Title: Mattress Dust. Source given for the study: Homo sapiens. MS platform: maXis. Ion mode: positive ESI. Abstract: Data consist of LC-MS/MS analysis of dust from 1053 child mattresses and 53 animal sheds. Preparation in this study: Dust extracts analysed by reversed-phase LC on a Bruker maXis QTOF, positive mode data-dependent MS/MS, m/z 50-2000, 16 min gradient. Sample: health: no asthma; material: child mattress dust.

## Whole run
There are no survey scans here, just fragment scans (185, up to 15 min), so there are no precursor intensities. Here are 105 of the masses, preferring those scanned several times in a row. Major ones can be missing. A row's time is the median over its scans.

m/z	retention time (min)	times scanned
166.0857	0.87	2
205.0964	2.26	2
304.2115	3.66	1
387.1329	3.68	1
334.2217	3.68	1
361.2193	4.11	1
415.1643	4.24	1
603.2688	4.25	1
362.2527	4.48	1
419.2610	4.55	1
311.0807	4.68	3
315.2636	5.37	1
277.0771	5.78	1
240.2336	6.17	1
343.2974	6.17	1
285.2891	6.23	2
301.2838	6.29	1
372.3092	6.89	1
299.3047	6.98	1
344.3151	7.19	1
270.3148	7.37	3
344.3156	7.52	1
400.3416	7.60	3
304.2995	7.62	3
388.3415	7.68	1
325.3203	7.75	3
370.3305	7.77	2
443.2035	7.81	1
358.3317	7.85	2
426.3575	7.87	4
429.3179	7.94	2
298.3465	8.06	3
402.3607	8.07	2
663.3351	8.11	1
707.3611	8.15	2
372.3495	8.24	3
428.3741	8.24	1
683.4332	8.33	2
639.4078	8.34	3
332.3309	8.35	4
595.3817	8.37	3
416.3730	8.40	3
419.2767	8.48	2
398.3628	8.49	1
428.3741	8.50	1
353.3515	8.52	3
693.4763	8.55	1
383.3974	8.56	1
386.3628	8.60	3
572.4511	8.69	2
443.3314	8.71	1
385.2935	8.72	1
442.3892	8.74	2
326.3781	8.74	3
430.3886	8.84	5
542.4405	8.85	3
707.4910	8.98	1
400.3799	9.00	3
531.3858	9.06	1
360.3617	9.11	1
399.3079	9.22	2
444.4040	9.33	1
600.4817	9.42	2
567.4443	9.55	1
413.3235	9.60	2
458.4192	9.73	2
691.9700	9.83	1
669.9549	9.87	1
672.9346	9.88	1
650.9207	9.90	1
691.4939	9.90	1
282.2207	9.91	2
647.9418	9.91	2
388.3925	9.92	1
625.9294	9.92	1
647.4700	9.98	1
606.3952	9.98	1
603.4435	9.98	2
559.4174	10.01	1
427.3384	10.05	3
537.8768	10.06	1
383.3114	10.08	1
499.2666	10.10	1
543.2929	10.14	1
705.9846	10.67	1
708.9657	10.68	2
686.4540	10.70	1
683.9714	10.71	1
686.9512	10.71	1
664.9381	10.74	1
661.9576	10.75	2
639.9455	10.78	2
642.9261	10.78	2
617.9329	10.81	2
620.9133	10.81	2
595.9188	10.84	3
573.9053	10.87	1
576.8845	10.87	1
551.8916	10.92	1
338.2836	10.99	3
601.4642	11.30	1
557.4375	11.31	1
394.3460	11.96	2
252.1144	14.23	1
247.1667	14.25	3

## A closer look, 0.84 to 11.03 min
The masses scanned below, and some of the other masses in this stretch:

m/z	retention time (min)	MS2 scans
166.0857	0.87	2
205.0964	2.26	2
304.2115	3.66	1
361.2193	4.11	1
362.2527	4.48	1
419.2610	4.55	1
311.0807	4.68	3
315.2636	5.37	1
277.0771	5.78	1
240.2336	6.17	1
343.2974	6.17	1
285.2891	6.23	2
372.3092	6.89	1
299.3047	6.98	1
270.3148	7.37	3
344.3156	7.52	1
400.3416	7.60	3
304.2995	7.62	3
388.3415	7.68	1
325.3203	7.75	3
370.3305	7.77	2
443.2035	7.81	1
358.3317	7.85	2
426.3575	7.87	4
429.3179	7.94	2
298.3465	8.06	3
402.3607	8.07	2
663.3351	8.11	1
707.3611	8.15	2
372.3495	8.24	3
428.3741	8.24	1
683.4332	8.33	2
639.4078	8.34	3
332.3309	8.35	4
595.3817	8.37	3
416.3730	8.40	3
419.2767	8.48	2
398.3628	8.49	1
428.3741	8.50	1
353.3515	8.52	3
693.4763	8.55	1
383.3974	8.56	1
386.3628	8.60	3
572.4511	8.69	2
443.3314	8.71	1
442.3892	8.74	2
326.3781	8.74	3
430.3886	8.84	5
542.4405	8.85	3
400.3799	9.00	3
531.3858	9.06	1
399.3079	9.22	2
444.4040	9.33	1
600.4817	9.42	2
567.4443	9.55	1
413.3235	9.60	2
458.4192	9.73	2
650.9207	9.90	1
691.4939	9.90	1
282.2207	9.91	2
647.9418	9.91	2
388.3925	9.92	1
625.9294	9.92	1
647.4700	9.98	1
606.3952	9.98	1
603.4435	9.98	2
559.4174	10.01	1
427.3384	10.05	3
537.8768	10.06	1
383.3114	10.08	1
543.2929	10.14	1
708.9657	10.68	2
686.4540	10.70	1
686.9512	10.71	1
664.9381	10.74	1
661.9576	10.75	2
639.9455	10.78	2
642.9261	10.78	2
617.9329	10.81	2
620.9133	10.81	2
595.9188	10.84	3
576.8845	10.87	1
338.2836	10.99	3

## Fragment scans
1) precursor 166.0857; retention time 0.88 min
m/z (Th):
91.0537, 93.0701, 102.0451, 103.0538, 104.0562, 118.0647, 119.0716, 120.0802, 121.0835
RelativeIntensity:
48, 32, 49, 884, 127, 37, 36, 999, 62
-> Best structure, with high confidence: Phenylalanine, NC(Cc1ccccc1)C(=O)O (C9H11NO2, [M+H]+). (p = 0.93). Likely class: Carboxylic acids and derivatives.
Annotated peaks:
- 120.0802 = C8H10N+ phenylalanine immonium
- 103.0538 = C8H7+ (CH5NO2 lost)
- 91.0537 = C7H7+ benzyl/tropylium
Possible structures for C9H11NO2 [M+H]+ (probability):
- Phenylalanine, NC(Cc1ccccc1)C(=O)O: 0.93
- none of these: 0.07

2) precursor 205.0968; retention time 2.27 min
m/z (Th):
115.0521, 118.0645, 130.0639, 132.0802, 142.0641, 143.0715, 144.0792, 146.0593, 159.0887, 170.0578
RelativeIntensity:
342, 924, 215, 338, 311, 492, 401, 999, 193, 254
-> Putatively Tryptophan (C11H12N2O2, [M+H]+): NC(Cc1c[nH]c2ccccc12)C(=O)O.
Annotated peaks:
- 146.0593 = C9H8NO+ (C2H5NO lost)
- 144.0792 = C10H10N+ (CH3NO2 lost)
- 142.0641 = C10H8N+ (CH5NO2 lost)
- 132.0802 = C9H10N+ (*Cc1c[nH]c2ccccc12)
- 130.0639 = C9H8N+ indolylmethyl (quinolinium)
- 118.0645 = C8H8N+ (*c1c[nH]c2ccccc12)

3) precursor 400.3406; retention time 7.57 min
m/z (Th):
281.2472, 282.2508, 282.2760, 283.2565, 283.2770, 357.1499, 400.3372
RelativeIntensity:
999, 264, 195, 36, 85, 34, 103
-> C23H46NO4+; most likely C23H46NO4 as [M]+. No structure assigned. (p = 0.95).
Annotated peaks:
- 400.3372 = C23H46NO4+ (precursor)
- 282.2760 = C18H36NO+ (C5H10O3 lost)
- 281.2472 = C18H33O2+ (C5H13NO2 lost)
Possible structures for C23H46NO4 [M]+ (probability):
- CCCCCCC=CCCCCCCCC(=O)OCC[N+](C)(CCO)CCO: 0.25
- 2-[(3S)-3-acetyloxyhexadecanoyl]oxyethyl-trimethylazanium, CCCCCCCCCCCCCC(CC(=O)OCC[N+](C)(C)C)OC(C)=O: 0.09
- none of these: 0.66

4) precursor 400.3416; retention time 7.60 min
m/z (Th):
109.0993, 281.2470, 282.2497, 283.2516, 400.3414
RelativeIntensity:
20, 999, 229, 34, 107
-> C23H46NO4+; most likely C23H46NO4 as [M]+. No structure assigned. (p = 0.96).
Annotated peaks:
- 400.3414 = C23H46NO4+ (precursor)
- 281.2470 = C18H33O2+ (C5H13NO2 lost)
Possible structures for C23H46NO4 [M]+ (probability):
- CCCCCCC=CCCCCCCCC(=O)OCC[N+](C)(CCO)CCO: 0.25
- 2-[(3S)-3-acetyloxyhexadecanoyl]oxyethyl-trimethylazanium, CCCCCCCCCCCCCC(CC(=O)OCC[N+](C)(C)C)OC(C)=O: 0.09
- none of these: 0.66

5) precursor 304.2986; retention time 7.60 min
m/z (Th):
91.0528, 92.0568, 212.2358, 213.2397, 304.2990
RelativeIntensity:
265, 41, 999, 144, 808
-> Benzododecinium, CCCCCCCCCCCC[N+](C)(C)Cc1ccccc1 or a close isomer (C21H38N, [M]+). (p = 0.97).
Annotated peaks:
- 304.2990 = C21H38N+ (precursor)
- 212.2358 = C14H30N+ (C7H8 lost)
- 91.0528 = C7H7+

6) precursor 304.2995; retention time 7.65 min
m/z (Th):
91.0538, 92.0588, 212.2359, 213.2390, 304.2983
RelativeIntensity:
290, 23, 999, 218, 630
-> Benzododecinium, CCCCCCCCCCCC[N+](C)(C)Cc1ccccc1 or a close isomer (C21H38N, [M]+). (p = 0.97).
Annotated peaks:
- 304.2983 = C21H38N+ (precursor)
- 212.2359 = C14H30N+ (C7H8 lost)
- 91.0538 = C7H7+

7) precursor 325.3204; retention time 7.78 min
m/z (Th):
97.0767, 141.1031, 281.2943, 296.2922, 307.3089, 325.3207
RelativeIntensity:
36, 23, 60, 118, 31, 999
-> C20H41N2O+; most likely C20H40N2O as [M+H]+. No structure assigned. (p = 0.80).
Annotated peaks:
- 325.3207 = C20H41N2O+ (precursor)
- 307.3089 = C20H39N2+ (H2O lost)
- 296.2922 = C19H38NO+ (CH3N lost)
- 281.2943 = C18H37N2+ (C2H4O lost)
- 141.1031 = C7H13N2O+ (C13H28 lost)
- 97.0767 = C5H9N2+
Possible structures for C20H40N2O [M+H]+ (probability):
- 2-(2-pentadecyl-4,5-dihydroimidazol-1-yl)ethanol, CCCCCCCCCCCCCCCC1=NCCN1CCO: 0.44
- none of these: 0.56

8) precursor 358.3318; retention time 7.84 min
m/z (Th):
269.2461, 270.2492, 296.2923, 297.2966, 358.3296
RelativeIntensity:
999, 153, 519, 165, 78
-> The ion is C21H44NO3+. (p = 0.99).
Annotated peaks:
- 358.3296 = C21H44NO3+ (precursor)
- 296.2923 = C19H38NO+ (C2H6O2 lost)
- 269.2461 = C17H33O2+ (C4H11NO lost)

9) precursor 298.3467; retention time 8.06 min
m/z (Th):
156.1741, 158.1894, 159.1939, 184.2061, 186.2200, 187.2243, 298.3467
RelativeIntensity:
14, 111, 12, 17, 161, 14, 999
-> The ion is C20H44N+. (p = 1.00).
Annotated peaks:
- 298.3467 = C20H44N+ (precursor)
- 186.2200 = C12H28N+ (C8H16 lost)
- 184.2061 = C12H26N+ (C8H18 lost)
- 158.1894 = C10H24N+ (C10H20 lost)
- 156.1741 = C10H22N+ (C10H22 lost)

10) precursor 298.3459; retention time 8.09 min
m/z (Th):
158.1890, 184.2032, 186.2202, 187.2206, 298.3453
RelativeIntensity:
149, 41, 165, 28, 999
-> The ion is C20H44N+. (p = 1.00). Likely class: Organonitrogen compounds.
Annotated peaks:
- 298.3453 = C20H44N+ (precursor)
- 186.2202 = C12H28N+ (C8H16 lost)
- 158.1890 = C10H24N+ (C10H20 lost)

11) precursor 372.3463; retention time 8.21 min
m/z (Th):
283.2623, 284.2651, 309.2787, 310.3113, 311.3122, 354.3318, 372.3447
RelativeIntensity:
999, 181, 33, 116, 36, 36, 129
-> The ion is C22H46NO3+. (p = 0.98).
Annotated peaks:
- 372.3447 = C22H46NO3+ (precursor)
- 310.3113 = C20H40NO+ (C2H6O2 lost)
- 283.2623 = C18H35O2+ (C4H11NO lost)

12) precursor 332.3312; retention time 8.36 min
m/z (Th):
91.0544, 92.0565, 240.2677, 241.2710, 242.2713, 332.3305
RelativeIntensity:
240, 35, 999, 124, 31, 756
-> Benzyl-dimethyl-tetradecylammonium, CCCCCCCCCCCCCC[N+](C)(C)Cc1ccccc1 or a close isomer (C23H42N, [M]+). (p = 0.97).
Annotated peaks:
- 332.3305 = C23H42N+ (precursor)
- 240.2677 = C16H34N+ (C7H8 lost)
- 91.0544 = C7H7+

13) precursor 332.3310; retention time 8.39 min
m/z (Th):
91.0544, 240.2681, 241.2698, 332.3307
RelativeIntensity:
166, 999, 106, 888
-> Benzyl-dimethyl-tetradecylammonium, CCCCCCCCCCCCCC[N+](C)(C)Cc1ccccc1 or a close isomer (C23H42N, [M]+). (p = 0.97). Likely class: Benzene and substituted derivatives.
Annotated peaks:
- 332.3307 = C23H42N+ (precursor)
- 240.2681 = C16H34N+ (C7H8 lost)
- 91.0544 = C7H7+

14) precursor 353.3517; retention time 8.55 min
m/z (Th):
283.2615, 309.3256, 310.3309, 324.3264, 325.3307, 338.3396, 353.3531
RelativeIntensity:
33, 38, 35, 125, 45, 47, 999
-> C22H45N2O+; most likely C22H44N2O as [M+H]+. No structure assigned. (p = 0.76).
Annotated peaks:
- 353.3531 = C22H45N2O+ (precursor)
- 324.3264 = C21H42NO+ (CH3N lost)
- 309.3256 = C20H41N2+ (C2H4O lost)
Possible structures (probability):
- 2-(2-heptadecyl-4,5-dihydroimidazol-1-yl)ethanol, CCCCCCCCCCCCCCCCCC1=NCCN1CCO as [M+H]+: 0.43
- CCCCCCCCCCCCCCCC1=NCC[N+]1(CC)CCO as [M]+: 0.04
- none of these: 0.53

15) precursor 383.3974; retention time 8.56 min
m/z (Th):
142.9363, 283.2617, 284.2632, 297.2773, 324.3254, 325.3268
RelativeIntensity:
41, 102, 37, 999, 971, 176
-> The ion is C24H51N2O+. Much of the strong signal is not assigned to this ion.

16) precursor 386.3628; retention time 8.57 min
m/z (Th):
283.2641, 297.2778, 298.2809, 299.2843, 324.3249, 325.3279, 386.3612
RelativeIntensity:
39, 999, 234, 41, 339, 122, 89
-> The ion is C23H48NO3+. (p = 0.91).
Annotated peaks:
- 386.3612 = C23H48NO3+ (precursor)
- 324.3249 = C21H42NO+ (C2H6O2 lost)
- 297.2778 = C19H37O2+ (C4H11NO lost)

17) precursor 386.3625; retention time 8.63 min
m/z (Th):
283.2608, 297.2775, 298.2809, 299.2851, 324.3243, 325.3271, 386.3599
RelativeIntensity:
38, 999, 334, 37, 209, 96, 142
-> The ion is C23H48NO3+. (p = 0.91).
Annotated peaks:
- 386.3599 = C23H48NO3+ (precursor)
- 324.3243 = C21H42NO+ (C2H6O2 lost)
- 297.2775 = C19H37O2+ (C4H11NO lost)

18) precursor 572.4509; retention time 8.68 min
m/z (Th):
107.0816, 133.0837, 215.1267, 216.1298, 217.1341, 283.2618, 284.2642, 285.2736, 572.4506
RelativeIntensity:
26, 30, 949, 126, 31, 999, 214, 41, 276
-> Ion formula probably C32H62NO7+. (p = 0.67).
Annotated peaks:
- 572.4506 = C32H62NO7+ (precursor)
- 283.2618 = C18H35O2+
- 215.1267 = C11H19O4+
Possible structures for C32H62NO7 [M]+ (probability):
- CCCCCCCCCCCCCCCC(=O)OCC[N+](C)(CCO)CCOC(=O)CCCCCCCC(=O)O (in silico): 0.14
- none of these: 0.86

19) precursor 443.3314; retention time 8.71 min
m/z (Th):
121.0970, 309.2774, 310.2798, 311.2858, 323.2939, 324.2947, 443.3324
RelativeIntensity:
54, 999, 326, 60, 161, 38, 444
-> Ion formula probably C25H45O6+. What was isolated is the M+2 isotope of that ion. (p = 0.61)

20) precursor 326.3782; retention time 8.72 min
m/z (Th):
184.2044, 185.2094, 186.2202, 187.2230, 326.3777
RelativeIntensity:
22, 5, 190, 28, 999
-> Didecyl-dimethylammonium, CCCCCCCCCC[N+](C)(C)CCCCCCCCCC or a close isomer (C22H48N, [M]+). (p = 0.96).
Annotated peaks:
- 326.3777 = C22H48N+ (precursor)
- 186.2202 = C12H28N+ (C10H20 lost)
- 184.2044 = C12H26N+ (C10H22 lost)

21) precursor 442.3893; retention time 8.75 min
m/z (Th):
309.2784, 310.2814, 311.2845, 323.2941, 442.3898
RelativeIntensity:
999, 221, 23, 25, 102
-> Ion formula probably C26H52NO4+. A better scan would help confirm this. (p = 0.87).
Annotated peaks:
- 442.3898 = C26H52NO4+ (precursor)
- 309.2784 = C20H37O2+ (C6H15NO2 lost)

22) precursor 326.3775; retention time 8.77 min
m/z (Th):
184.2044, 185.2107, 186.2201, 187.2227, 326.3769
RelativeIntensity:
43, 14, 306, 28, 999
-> Didecyl-dimethylammonium, CCCCCCCCCC[N+](C)(C)CCCCCCCCCC or a close isomer (C22H48N, [M]+). (p = 0.96).
Annotated peaks:
- 326.3769 = C22H48N+ (precursor)
- 186.2201 = C12H28N+ (C10H20 lost)
- 184.2044 = C12H26N+ (C10H22 lost)

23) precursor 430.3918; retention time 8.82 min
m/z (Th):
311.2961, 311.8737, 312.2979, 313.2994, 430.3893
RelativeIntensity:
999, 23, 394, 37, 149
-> Tentatively bis(2-hydroxyethyl)-methyl-(2-octadecanoyloxyethyl)azanium, CCCCCCCCCCCCCCCCCC(=O)OCC[N+](C)(CCO)CCO or a related isomer (C25H52NO4, [M]+). (p = 0.62).
Annotated peaks:
- 430.3893 = C25H52NO4+ (precursor)
- 311.2961 = C20H39O2+ (C5H13NO2 lost)

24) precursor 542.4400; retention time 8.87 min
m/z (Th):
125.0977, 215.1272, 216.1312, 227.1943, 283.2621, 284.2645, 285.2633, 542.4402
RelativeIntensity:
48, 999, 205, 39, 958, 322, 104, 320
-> Ion formula probably C31H60NO6+. (p = 0.67).
Annotated peaks:
- 542.4402 = C31H60NO6+ (precursor)
- 283.2621 = C18H35O2+
- 215.1272 = C11H19O4+
- 125.0977 = C8H13O+
Possible structures for C31H60NO6 [M]+ (probability):
- CCCCCCCCCCCCCCCC(=O)OCC[N+](C)(C)CCOC(=O)CCCCCCCC(=O)O (in silico): 0.15
- none of these: 0.85

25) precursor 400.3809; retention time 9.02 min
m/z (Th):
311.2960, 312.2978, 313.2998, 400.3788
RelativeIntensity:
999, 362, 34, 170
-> Tentatively 2-hydroxyethyl-dimethyl-(2-octadecanoyloxyethyl)azanium, CCCCCCCCCCCCCCCCCC(=O)OCC[N+](C)(C)CCO or a related isomer (C24H50NO3, [M]+). (p = 0.59).
Annotated peaks:
- 400.3788 = C24H50NO3+ (precursor)
- 311.2960 = C20H39O2+ (C4H11NO lost)

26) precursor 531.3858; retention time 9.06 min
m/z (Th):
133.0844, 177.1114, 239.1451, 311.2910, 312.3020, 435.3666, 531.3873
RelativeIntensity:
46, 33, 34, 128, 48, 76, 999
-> C27H56NaO8+; most likely C27H56O8 as [M+Na]+. No structure assigned. This ion alone may not settle the call. (p = 0.90).
Annotated peaks:
- 531.3873 = C27H56NaO8+ (precursor)
- 435.3666 = C24H51O6+ (C3H5NaO2 lost)
- 311.2910 = C20H39O2+

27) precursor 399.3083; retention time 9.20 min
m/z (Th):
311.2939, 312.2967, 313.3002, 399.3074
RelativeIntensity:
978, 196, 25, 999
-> Tentatively 2-[2-[2-(2-tridecan-7-yloxyethoxy)ethoxy]ethoxy]ethanol, CCCCCCC(CCCCCC)OCCOCCOCCOCCO or a related isomer (C21H44O5, [M+Na]+). This ion alone may not settle the call. (p = 0.52).
Annotated peaks:
- 399.3074 = C21H44NaO5+ (precursor)
- 311.2939 = C20H39O2+

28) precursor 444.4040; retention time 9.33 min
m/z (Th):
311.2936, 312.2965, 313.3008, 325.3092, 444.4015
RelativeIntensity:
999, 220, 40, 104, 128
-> Ion formula probably C26H54NO4+. (p = 0.68).
Annotated peaks:
- 444.4015 = C26H54NO4+ (precursor)
- 325.3092 = C21H41O2+ (C5H13NO2 lost)
- 311.2936 = C20H39O2+ (C6H15NO2 lost)
Possible structures for C26H54NO4 [M]+ (probability):
- CCCCCCCCCCCCCCCCCC(=O)OCC[N+](C)(C)CCOCCO (in silico): 0.11
- none of these: 0.89

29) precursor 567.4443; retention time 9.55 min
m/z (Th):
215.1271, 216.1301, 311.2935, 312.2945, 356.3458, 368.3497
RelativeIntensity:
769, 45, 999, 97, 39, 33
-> C30H63O9+; most likely C30H62O9 as [M+H]+. No structure assigned. A better scan would help confirm this. (p = 0.77).
Annotated peaks:
- 311.2935 = C20H39O2+
- 215.1271 = C11H19O4+
Possible structures for C30H62O9 [M+H]+ (probability):
- CCCCCCCCCCCCCCOCCOCCOCCOCCOCCOCCOCCOCCO: 0.35
- none of these: 0.65

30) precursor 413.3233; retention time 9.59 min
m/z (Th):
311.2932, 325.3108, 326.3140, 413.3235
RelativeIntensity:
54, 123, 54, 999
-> Tentatively 2-[2-[2-(2-tetradecoxyethoxy)ethoxy]ethoxy]ethanol, CCCCCCCCCCCCCCOCCOCCOCCOCCO or a related isomer (C22H46O5, [M+Na]+). This ion alone may not settle the call. (p = 0.51).
Annotated peaks:
- 413.3235 = C22H46NaO5+ (precursor)
- 325.3108 = C21H41O2+
- 311.2932 = C20H39O2+

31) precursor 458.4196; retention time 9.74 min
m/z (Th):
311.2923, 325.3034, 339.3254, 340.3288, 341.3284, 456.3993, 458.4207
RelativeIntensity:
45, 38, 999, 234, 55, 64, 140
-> Candidate ion formulas, none certain: C27H56NO4+ 0.55. Assuming C27H56NO4+: peaks explained: 339.3254 C22H43O2+, 311.2923 C20H39O2+. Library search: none.

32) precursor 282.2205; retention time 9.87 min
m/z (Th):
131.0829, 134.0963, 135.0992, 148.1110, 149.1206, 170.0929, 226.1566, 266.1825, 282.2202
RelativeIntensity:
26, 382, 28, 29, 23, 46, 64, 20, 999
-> DBDPA, CC(C)(C)c1ccc(Nc2ccc(C(C)(C)C)cc2)cc1 or a close isomer (C20H27N, [M+H]+). (p = 0.97).
Annotated peaks:
- 282.2202 = C20H28N+ (precursor)
- 226.1566 = C16H20N+ (C4H8 lost)
- 148.1110 = C10H14N+ (C10H14 lost)
- 134.0963 = C9H12N+ (C11H16 lost)
Possible structures for C20H27N [M+H]+ (probability):
- DBDPA, CC(C)(C)c1ccc(Nc2ccc(C(C)(C)C)cc2)cc1: 0.16
- none of these: 0.84

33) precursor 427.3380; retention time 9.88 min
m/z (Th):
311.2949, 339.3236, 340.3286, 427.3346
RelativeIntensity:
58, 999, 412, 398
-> Tentatively 2-[2-[2-(2-pentadecoxyethoxy)ethoxy]ethoxy]ethanol, CCCCCCCCCCCCCCCOCCOCCOCCOCCO or a related isomer (C23H48O5, [M+Na]+). (p = 0.61). Likely class: Organooxygen compounds. This ion alone may not settle the call.
Annotated peaks:
- 427.3346 = C23H48NaO5+ (precursor)
- 339.3236 = C22H43O2+
- 311.2949 = C20H39O2+

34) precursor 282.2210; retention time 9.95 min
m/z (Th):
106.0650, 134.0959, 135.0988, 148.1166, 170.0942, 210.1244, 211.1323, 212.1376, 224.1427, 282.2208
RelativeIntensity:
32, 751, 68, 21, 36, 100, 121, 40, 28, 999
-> Tentatively DBDPA, CC(C)(C)c1ccc(Nc2ccc(C(C)(C)C)cc2)cc1 or a related isomer (C20H27N, [M+H]+). A better scan would help confirm this. (p = 0.64).
Annotated peaks:
- 282.2208 = C20H28N+ (precursor)
- 134.0959 = C9H12N+ (C11H16 lost)
- 106.0650 = C7H8N+ (C13H20 lost)
Possible structures for C20H27N [M+H]+ (probability):
- DBDPA, CC(C)(C)c1ccc(Nc2ccc(C(C)(C)C)cc2)cc1: 0.40
- N-phenyl-4-(2,4,4-trimethylpentan-2-yl)aniline, CC(C)(C)CC(C)(C)c1ccc(Nc2ccccc2)cc1: 0.03
- CC(C)(C)c1ccc(CC(C)(C)c2ccc(N)cc2)cc1 (in silico): 0.03
- none of these: 0.54

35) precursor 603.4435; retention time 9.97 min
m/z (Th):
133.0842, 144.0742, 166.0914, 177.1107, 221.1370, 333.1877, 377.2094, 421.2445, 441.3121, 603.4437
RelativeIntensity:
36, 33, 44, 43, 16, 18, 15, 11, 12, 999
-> C31H64NaO9+; most likely C31H64O9 as [M+Na]+. No structure assigned. (p = 0.78).
Annotated peaks:
- 603.4437 = C31H64NaO9+ (precursor)
- 421.2445 = C18H38NaO9+ (C13H26 lost)
- 333.1877 = C14H30NaO7+
Possible structures for C31H64O9 [M+Na]+ (probability):
- CCCCCCCCCCCCCCCOCCOCCOCCOCCOCCOCCOCCOCCO: 0.28
- CCCCCCCCCCCCCOCCOCCOCCOCCOCCOCCOCCOCCOCC: 0.16
- CCCCCCCCCCCCOCC(C)OCC(C)OCC(C)OCCOCCOCCOCCOCCO: 0.04
- none of these: 0.52

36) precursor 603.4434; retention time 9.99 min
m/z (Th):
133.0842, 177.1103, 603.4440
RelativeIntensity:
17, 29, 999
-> C31H64NaO9+; most likely C31H64O9 as [M+Na]+. No structure assigned. A better scan would help confirm this. (p = 0.73).
Possible structures for C31H64O9 [M+Na]+ (probability):
- CCCCCCCCCCCCCCCOCCOCCOCCOCCOCCOCCOCCOCCO: 0.20
- CCCCCCCCCCCCCOCCOCCOCCOCCOCCOCCOCCOCCOCC: 0.12
- CCCCCCCCCCCCOCC(C)OCC(C)OCC(C)OCCOCCOCCOCCOCCO: 0.03
- none of these: 0.65

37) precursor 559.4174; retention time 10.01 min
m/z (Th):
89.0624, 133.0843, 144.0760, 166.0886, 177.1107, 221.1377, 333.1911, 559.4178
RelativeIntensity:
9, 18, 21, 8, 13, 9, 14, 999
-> Ion formula probably C29H60NaO8+. This ion alone may not settle the call. (p = 0.72).
Annotated peaks:
- 559.4178 = C29H60NaO8+ (precursor)
- 333.1911 = C14H30NaO7+

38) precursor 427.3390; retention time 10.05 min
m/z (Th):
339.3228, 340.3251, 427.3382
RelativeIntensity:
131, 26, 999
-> Tentatively 2-[2-[2-(2-pentadecoxyethoxy)ethoxy]ethoxy]ethanol, CCCCCCCCCCCCCCCOCCOCCOCCOCCO or a related isomer (C23H48O5, [M+Na]+). (p = 0.64). Likely class: Organooxygen compounds. This ion alone may not settle the call.
Annotated peaks:
- 427.3382 = C23H48NaO5+ (precursor)
- 339.3228 = C22H43O2+

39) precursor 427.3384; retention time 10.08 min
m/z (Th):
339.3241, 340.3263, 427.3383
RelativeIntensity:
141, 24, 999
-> Tentatively 2-[2-[2-(2-pentadecoxyethoxy)ethoxy]ethoxy]ethanol, CCCCCCCCCCCCCCCOCCOCCOCCOCCO or a related isomer (C23H48O5, [M+Na]+). This ion alone may not settle the call. (p = 0.64).
Annotated peaks:
- 427.3383 = C23H48NaO5+ (precursor)
- 339.3241 = C22H43O2+

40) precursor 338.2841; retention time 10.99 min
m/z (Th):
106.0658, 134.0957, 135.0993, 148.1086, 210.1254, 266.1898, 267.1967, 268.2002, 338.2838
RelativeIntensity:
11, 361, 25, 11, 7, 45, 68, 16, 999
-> Likely CC(C)(C)CC(C)(C)c1ccc(Nc2ccc(C(C)(C)C)cc2)cc1 (C24H35N, [M+H]+). (p = 0.75). Likely class: Benzene and substituted derivatives.
Annotated peaks:
- 338.2838 = C24H36N+ (precursor)
- 266.1898 = C19H24N+ (*C(C)(C)c1ccc(Nc2ccc(C(C)(C)C)cc2)cc1)
- 134.0957 = C9H12N+
Possible structures for C24H35N [M+H]+ (probability):
- CC(C)(C)CC(C)(C)c1ccc(Nc2ccc(C(C)(C)C)cc2)cc1: 0.75
- none of these: 0.25

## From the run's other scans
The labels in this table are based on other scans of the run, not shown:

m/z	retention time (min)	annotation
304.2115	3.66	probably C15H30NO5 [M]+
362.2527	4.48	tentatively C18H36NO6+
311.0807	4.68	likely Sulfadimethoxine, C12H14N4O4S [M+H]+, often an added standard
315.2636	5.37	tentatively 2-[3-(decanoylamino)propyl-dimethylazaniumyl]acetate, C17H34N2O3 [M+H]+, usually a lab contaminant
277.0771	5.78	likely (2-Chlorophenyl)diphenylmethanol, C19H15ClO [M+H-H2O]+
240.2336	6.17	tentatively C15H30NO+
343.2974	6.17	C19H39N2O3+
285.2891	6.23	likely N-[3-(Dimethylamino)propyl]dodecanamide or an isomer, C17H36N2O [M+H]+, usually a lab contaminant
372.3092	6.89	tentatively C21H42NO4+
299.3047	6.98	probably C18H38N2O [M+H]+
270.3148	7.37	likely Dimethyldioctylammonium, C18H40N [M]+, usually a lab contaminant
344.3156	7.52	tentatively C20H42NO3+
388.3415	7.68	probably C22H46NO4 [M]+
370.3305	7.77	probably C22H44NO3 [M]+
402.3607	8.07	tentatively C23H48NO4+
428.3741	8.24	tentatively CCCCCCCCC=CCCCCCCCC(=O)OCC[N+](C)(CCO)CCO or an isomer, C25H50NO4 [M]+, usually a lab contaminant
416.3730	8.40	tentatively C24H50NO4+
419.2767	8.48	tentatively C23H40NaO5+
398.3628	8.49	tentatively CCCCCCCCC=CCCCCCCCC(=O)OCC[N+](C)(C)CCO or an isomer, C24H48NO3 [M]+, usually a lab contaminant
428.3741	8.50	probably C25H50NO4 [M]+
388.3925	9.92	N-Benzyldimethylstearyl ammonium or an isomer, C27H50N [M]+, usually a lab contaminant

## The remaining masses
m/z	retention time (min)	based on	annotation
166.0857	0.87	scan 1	Phenylalanine, C9H11NO2 [M+H]+
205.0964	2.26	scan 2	putatively Tryptophan, C11H12N2O2 [M+H]+
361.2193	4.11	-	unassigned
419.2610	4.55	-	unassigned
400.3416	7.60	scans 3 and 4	probably C23H46NO4 [M]+
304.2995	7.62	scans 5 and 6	Benzododecinium or an isomer, C21H38N [M]+, usually a lab contaminant
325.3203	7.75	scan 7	probably C20H40N2O [M+H]+
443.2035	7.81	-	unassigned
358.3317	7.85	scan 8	C21H44NO3+
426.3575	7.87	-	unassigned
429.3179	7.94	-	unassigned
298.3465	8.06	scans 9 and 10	C20H44N+
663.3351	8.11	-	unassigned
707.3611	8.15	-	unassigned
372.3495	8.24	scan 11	C22H46NO3+
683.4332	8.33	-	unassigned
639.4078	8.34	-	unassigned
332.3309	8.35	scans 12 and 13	Benzyl-dimethyl-tetradecylammonium or an isomer, C23H42N [M]+, usually a lab contaminant
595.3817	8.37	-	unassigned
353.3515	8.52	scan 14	probably C22H44N2O [M+H]+
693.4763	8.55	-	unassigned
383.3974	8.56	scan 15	probably C24H51N2O+ (the spectrum may be mixed)
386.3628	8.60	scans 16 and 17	C23H48NO3+
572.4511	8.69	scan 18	tentatively C32H62NO7+
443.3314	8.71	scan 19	perhaps an isotope peak of C25H45O6+
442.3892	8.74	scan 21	tentatively C26H52NO4+
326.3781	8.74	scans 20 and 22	Didecyl-dimethylammonium or an isomer, C22H48N [M]+, usually a lab contaminant
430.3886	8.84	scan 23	tentatively bis(2-hydroxyethyl)-methyl-(2-octadecanoyloxyethyl)azanium or an isomer, C25H52NO4 [M]+, usually a lab contaminant
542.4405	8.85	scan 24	tentatively C31H60NO6+
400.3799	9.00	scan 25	tentatively 2-hydroxyethyl-dimethyl-(2-octadecanoyloxyethyl)azanium or an isomer, C24H50NO3 [M]+, usually a lab contaminant
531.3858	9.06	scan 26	probably C27H56O8 [M+Na]+
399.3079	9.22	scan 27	tentatively 2-[2-[2-(2-tridecan-7-yloxyethoxy)ethoxy]ethoxy]ethanol or an isomer, C21H44O5 [M+Na]+, usually a lab contaminant
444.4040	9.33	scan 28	tentatively C26H54NO4+
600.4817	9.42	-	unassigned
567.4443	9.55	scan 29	probably C30H62O9 [M+H]+
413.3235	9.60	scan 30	tentatively 2-[2-[2-(2-tetradecoxyethoxy)ethoxy]ethoxy]ethanol or an isomer, C22H46O5 [M+Na]+, usually a lab contaminant
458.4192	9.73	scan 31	unassigned
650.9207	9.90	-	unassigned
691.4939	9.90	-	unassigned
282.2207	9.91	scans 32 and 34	DBDPA or an isomer, C20H27N [M+H]+, usually a lab contaminant
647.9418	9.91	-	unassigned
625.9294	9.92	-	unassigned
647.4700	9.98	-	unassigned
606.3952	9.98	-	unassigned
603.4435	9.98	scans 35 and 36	probably C31H64O9 [M+Na]+
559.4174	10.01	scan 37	tentatively C29H60NaO8+
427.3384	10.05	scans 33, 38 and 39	tentatively 2-[2-[2-(2-pentadecoxyethoxy)ethoxy]ethoxy]ethanol or an isomer, C23H48O5 [M+Na]+, usually a lab contaminant
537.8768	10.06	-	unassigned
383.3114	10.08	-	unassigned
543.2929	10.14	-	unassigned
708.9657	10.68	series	likely an ethoxylated polymer, in a series 44.026 Da apart in neutral mass
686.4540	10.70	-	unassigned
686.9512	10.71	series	likely an ethoxylated polymer, in a series 44.026 Da apart in neutral mass
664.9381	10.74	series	likely an ethoxylated polymer, in a series 44.026 Da apart in neutral mass
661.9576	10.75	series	likely an ethoxylated polymer, in a series 44.026 Da apart in neutral mass
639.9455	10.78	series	likely an ethoxylated polymer, in a series 44.026 Da apart in neutral mass
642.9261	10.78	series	likely an ethoxylated polymer, in a series 44.026 Da apart in neutral mass
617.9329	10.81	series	likely an ethoxylated polymer, in a series 44.026 Da apart in neutral mass
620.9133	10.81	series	likely an ethoxylated polymer, in a series 44.026 Da apart in neutral mass
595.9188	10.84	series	likely an ethoxylated polymer, in a series 44.026 Da apart in neutral mass
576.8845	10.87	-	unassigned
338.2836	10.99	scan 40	likely CC(C)(C)CC(C)(C)c1ccc(Nc2ccc(C(C)(C)C)cc2)cc1, C24H35N [M+H]+, usually a lab contaminant